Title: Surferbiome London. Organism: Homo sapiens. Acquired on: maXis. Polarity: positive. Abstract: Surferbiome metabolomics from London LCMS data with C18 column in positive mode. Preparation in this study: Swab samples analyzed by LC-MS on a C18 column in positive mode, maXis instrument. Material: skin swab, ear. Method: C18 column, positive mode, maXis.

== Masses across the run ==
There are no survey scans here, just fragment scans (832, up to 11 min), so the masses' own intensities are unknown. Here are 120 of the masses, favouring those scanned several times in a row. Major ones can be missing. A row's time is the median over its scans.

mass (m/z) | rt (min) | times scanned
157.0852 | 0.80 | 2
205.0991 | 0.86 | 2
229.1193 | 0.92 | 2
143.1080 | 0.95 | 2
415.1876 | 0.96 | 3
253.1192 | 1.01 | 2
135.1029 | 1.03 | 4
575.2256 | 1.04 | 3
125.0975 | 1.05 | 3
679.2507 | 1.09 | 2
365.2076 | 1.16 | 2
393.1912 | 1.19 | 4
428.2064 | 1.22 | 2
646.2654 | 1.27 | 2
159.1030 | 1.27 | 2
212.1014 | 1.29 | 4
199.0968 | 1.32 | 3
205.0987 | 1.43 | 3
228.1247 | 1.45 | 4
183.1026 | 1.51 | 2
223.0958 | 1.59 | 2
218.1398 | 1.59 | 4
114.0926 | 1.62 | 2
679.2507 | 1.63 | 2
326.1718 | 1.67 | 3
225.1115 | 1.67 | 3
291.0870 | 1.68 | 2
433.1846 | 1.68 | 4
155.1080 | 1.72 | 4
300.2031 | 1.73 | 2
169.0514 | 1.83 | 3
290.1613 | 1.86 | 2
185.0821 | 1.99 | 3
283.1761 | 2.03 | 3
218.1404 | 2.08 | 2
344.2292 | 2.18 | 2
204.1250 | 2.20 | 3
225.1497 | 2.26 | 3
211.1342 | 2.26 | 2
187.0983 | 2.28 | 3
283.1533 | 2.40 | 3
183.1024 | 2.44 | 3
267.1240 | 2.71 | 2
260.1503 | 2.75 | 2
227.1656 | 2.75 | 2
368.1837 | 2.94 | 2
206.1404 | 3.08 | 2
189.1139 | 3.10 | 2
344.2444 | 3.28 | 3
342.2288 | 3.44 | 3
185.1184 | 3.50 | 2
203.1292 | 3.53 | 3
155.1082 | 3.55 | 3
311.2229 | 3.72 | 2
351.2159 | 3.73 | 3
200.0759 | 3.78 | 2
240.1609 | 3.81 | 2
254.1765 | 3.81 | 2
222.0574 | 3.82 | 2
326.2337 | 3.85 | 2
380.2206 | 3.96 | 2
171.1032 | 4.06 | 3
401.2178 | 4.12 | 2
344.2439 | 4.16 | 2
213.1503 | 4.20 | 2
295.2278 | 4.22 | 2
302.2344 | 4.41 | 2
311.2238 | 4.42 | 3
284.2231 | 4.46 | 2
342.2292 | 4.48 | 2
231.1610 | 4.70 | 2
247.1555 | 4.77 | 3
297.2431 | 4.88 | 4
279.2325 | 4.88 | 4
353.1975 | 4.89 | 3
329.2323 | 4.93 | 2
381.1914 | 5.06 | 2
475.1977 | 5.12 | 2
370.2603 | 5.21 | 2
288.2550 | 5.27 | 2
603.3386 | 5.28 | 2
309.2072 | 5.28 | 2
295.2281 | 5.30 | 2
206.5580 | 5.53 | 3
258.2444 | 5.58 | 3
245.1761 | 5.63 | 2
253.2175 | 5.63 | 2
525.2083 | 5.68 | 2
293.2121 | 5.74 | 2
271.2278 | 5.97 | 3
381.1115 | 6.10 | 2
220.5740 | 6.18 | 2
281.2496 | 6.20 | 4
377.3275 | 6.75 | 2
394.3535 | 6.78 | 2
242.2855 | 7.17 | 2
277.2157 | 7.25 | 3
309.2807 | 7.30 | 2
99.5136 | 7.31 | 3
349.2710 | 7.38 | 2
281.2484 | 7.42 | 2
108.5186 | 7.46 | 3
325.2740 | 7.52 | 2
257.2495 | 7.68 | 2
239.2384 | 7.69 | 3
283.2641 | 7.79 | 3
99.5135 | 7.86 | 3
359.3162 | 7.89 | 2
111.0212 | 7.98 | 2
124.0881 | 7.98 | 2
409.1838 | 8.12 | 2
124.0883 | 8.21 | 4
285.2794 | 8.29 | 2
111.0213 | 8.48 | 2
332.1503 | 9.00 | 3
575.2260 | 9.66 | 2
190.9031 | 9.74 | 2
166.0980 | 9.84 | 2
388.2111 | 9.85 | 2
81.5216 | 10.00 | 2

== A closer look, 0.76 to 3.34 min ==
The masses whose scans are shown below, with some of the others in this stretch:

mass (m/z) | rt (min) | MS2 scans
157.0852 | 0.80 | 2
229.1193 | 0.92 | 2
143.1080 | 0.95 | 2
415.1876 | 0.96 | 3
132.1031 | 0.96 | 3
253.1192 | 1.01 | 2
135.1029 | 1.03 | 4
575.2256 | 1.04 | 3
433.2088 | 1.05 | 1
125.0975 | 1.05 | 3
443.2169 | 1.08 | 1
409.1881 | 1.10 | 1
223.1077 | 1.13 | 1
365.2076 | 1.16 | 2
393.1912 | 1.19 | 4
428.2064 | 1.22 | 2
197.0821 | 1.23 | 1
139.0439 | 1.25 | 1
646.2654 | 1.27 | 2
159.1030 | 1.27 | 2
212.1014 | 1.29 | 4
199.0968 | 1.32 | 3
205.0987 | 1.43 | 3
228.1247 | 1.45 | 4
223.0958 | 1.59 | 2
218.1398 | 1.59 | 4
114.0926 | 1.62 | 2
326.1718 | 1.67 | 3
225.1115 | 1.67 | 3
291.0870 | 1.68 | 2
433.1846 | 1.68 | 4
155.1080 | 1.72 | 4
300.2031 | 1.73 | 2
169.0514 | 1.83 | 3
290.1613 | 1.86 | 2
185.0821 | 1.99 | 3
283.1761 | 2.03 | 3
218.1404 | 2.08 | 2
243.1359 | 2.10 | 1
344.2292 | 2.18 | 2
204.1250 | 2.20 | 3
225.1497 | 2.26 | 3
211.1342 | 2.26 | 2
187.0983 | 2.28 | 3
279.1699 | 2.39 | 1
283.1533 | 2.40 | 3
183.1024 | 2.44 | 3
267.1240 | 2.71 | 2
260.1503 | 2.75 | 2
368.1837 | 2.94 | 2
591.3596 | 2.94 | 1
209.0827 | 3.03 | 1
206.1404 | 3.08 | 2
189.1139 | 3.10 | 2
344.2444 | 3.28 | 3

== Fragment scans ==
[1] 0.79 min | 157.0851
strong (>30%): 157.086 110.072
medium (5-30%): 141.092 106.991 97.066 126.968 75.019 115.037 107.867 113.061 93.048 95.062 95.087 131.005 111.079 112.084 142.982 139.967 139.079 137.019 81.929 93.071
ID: Losses from the precursor: C3H6 to 115.037, CH2O2 to 111.079. Best ion formula, uncertain: C8H13O3+. This scan alone may not settle the call.

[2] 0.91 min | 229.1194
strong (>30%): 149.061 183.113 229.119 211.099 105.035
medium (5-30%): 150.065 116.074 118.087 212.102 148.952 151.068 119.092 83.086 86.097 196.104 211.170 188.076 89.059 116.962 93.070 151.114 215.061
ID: Losses from the precursor: CH2O2 to 183.113. Best ion formula, uncertain: C10H17N2O4+. The call may need more than this one scan.

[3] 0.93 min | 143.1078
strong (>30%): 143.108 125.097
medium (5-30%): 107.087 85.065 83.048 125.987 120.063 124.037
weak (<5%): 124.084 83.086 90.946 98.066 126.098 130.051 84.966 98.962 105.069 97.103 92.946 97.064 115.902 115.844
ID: Losses from the precursor: H2O to 125.097, 2 H2O to 107.087, C2H4O2 to 83.086. Small ions: 83.086 C6H11+. Formula: undetermined. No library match.

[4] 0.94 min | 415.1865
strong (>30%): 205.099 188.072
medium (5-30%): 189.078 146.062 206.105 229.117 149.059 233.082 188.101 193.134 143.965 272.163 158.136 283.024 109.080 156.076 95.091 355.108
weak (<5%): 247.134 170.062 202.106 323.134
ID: Peaks explained: 272.163 C17H22NO2+, 229.117 C10H17N2O4+, 202.106 C9H16NO4+, 193.134 C11H17N2O+, 149.059 C9H9O2+. Best ion formula, uncertain: C22H27N2O6+.

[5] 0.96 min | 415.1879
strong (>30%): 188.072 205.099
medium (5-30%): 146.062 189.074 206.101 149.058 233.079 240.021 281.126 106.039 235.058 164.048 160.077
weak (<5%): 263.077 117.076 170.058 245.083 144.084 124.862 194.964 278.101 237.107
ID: Best ion formula, uncertain: C22H27N2O6+.

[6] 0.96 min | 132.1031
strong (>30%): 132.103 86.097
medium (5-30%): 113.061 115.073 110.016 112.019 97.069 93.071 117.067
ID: Losses from the precursor: CH2O2 to 86.097. Small ions: 86.097 C5H12N+. Commonly read as 86.097 (leucine or isoleucine immonium), though other structures fit. Formula: undetermined. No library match.

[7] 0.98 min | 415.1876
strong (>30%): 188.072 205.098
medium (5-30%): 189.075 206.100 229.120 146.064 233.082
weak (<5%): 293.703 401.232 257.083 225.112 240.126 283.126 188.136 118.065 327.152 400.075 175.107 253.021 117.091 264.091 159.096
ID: C22H27N2O6+; most likely C22H26N2O6 as [M+H]+. No structure assigned.

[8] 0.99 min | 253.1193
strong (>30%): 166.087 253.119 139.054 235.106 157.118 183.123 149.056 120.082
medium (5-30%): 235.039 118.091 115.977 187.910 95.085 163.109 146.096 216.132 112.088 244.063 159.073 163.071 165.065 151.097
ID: Small ions: 146.096 C10H12N+, 95.085 C7H11+. Formula: undetermined. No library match.

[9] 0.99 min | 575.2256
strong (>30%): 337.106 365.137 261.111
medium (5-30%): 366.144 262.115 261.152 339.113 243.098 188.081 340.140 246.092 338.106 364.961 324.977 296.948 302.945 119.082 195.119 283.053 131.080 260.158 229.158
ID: C31H36NaO9+; most likely C31H36O9 as [M+Na]+. No structure assigned. This scan alone may not settle the call. (p = 0.74)

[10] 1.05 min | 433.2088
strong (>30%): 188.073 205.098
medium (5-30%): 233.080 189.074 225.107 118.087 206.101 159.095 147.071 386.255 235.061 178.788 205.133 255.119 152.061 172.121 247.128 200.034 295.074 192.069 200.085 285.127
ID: Best ion formula, uncertain: C21H29N4O6+.

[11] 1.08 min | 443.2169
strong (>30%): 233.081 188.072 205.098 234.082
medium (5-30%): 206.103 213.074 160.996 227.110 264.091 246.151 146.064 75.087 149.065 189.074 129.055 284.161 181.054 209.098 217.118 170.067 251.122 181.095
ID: Formula: undetermined. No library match.

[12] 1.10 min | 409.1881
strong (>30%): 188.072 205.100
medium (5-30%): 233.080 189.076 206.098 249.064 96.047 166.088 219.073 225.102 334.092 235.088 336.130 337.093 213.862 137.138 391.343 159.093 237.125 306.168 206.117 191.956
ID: Best ion formula, uncertain: C22H25N4O4+.

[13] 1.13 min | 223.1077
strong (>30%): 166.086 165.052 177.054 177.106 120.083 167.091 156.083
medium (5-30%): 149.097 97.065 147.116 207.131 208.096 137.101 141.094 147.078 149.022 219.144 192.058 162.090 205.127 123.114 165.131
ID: Small ions: 166.086 C9H12NO2+, 147.116 C11H15+, 97.065 C6H9O+. Formula: undetermined. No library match.

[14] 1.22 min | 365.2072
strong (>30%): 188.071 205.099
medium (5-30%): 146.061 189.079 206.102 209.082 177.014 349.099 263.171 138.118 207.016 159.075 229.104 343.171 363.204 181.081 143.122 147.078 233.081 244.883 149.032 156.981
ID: Small ions: 159.075 C6H11N2O3+. Formula: undetermined. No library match.

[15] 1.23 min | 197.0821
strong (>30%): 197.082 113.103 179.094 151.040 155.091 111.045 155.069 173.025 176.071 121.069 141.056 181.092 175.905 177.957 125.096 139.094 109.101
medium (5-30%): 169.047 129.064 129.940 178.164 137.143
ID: Losses from the precursor: C2H6O to 151.040. Small ions: 111.045 C6H7O2+, 109.101 C8H13+. Formula: undetermined. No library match.

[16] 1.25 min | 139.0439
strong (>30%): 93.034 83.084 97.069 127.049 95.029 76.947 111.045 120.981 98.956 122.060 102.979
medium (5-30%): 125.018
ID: Formula: undetermined. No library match.

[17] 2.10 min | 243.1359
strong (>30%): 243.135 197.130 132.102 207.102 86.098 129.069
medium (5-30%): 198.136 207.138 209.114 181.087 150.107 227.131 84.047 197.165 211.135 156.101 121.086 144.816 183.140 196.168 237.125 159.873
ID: Losses from the precursor: CH2O2 to 197.130. Small ions: 129.069 C10H9+, 121.086 C5H13O3+. Formula: undetermined. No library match.

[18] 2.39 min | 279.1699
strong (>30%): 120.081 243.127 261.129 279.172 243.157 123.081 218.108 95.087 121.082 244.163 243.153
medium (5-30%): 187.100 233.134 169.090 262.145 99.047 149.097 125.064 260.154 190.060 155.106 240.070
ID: Small ions: 123.081 C8H11O+, 120.081 C8H10N+. Commonly read as 120.081 (phenylalanine immonium), though other structures fit. Formula: undetermined. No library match.

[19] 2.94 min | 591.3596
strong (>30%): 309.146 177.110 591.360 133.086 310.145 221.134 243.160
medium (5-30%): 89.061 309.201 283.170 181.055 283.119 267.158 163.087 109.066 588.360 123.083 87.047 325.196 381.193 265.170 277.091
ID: Small ions: 133.086 C6H13O3+. Commonly read as 133.086 (polyethylene glycol unit), though other structures fit. Formula: undetermined. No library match.

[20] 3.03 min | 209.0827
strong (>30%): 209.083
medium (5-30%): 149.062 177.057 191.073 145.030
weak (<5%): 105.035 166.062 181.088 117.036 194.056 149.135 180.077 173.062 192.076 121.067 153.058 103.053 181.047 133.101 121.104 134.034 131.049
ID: Losses from the precursor: CO to 181.088, C2H4O2 to 149.062. Small ions: 133.101 C10H13+, 103.053 C8H7+. Formula: undetermined. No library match.

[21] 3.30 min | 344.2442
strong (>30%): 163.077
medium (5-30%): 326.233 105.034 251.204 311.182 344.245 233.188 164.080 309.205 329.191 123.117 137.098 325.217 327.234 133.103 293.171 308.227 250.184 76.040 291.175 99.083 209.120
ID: Losses from the precursor: H2O to 326.233, H2O + NH3 to 309.205. Fragment formulas: 309.205 C18H29O4+, 233.188 C16H25O+, 105.034 C7H5O+. Best ion formula, uncertain: C18H34NO5+.

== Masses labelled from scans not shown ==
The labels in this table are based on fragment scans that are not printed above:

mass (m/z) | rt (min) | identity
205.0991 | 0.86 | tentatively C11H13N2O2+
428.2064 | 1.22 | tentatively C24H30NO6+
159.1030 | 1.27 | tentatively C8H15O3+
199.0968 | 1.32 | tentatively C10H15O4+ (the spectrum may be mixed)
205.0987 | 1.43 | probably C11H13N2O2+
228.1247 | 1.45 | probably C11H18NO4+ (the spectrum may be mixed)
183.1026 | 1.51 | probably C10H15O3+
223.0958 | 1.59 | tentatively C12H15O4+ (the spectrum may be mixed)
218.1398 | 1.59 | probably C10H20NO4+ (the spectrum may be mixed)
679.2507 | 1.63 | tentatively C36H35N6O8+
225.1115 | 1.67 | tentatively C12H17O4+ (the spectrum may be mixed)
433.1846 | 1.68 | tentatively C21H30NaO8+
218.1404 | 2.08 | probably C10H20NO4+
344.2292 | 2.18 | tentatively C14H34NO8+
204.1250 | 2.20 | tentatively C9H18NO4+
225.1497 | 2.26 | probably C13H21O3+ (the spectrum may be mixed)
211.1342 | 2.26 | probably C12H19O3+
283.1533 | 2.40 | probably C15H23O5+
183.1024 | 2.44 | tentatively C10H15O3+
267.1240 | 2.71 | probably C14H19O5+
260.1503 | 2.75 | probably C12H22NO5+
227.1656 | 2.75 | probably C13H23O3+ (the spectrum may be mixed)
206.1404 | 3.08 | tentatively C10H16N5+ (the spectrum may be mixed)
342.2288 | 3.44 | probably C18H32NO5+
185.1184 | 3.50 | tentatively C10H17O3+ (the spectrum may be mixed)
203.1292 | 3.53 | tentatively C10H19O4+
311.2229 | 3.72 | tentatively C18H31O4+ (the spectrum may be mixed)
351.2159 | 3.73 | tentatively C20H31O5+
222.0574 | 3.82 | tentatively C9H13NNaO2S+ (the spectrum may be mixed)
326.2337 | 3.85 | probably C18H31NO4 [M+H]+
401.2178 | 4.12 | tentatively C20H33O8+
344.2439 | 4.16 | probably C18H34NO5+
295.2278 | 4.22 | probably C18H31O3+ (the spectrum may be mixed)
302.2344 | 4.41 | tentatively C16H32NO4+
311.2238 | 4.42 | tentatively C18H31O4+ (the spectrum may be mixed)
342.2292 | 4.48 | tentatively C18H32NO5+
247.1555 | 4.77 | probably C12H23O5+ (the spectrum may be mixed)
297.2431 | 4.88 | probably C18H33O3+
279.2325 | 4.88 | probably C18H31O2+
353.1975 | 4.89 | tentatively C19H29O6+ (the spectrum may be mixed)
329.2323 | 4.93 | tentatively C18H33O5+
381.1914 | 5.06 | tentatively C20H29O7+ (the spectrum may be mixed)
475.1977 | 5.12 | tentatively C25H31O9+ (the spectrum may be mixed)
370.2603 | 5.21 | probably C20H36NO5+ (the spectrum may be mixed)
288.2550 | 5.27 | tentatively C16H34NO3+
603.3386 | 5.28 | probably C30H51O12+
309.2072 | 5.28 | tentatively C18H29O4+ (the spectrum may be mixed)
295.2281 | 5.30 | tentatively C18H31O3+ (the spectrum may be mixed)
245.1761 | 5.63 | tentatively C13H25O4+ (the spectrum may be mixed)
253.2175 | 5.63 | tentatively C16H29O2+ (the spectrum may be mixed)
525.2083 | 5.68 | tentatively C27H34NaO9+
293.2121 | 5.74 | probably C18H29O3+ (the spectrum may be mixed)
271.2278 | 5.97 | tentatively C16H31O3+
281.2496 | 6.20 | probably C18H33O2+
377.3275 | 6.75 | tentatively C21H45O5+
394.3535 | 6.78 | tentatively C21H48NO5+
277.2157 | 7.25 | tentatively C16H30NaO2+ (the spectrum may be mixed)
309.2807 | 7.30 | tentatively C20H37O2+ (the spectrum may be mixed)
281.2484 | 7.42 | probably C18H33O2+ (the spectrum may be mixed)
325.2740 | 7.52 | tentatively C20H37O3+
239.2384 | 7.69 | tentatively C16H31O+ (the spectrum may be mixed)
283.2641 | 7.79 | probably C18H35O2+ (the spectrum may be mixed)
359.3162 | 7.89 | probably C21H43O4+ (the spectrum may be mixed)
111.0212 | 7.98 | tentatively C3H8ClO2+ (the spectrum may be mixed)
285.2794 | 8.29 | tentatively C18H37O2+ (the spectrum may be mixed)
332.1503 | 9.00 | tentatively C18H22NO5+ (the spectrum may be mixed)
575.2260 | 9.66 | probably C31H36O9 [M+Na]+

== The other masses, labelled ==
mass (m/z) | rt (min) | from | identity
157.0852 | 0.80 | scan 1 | tentatively C8H13O3+
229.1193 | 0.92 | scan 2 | tentatively C10H17N2O4+
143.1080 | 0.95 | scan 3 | no label
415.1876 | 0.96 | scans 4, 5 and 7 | probably C22H26N2O6 [M+H]+
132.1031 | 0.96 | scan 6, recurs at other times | no label (perhaps background, or a peak's tail)
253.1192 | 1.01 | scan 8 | no label
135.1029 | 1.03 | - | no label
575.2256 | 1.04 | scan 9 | probably C31H36O9 [M+Na]+
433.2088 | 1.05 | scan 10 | tentatively C21H29N4O6+
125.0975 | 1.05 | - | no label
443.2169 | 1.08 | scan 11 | no label
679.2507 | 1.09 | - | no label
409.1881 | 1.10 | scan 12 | tentatively C22H25N4O4+
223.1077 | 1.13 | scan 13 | no label
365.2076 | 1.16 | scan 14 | no label
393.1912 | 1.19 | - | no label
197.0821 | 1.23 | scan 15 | no label
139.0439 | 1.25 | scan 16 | no label
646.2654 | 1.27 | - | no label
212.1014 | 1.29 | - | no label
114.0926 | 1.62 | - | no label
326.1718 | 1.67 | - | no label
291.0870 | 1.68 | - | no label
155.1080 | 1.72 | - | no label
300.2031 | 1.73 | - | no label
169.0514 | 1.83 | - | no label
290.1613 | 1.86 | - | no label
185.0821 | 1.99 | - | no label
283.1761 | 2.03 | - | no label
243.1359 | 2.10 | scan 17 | no label
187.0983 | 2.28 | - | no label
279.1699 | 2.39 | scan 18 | no label
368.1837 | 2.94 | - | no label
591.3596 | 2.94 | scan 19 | no label
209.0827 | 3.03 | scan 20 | no label
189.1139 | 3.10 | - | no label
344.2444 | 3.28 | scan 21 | tentatively C18H34NO5+
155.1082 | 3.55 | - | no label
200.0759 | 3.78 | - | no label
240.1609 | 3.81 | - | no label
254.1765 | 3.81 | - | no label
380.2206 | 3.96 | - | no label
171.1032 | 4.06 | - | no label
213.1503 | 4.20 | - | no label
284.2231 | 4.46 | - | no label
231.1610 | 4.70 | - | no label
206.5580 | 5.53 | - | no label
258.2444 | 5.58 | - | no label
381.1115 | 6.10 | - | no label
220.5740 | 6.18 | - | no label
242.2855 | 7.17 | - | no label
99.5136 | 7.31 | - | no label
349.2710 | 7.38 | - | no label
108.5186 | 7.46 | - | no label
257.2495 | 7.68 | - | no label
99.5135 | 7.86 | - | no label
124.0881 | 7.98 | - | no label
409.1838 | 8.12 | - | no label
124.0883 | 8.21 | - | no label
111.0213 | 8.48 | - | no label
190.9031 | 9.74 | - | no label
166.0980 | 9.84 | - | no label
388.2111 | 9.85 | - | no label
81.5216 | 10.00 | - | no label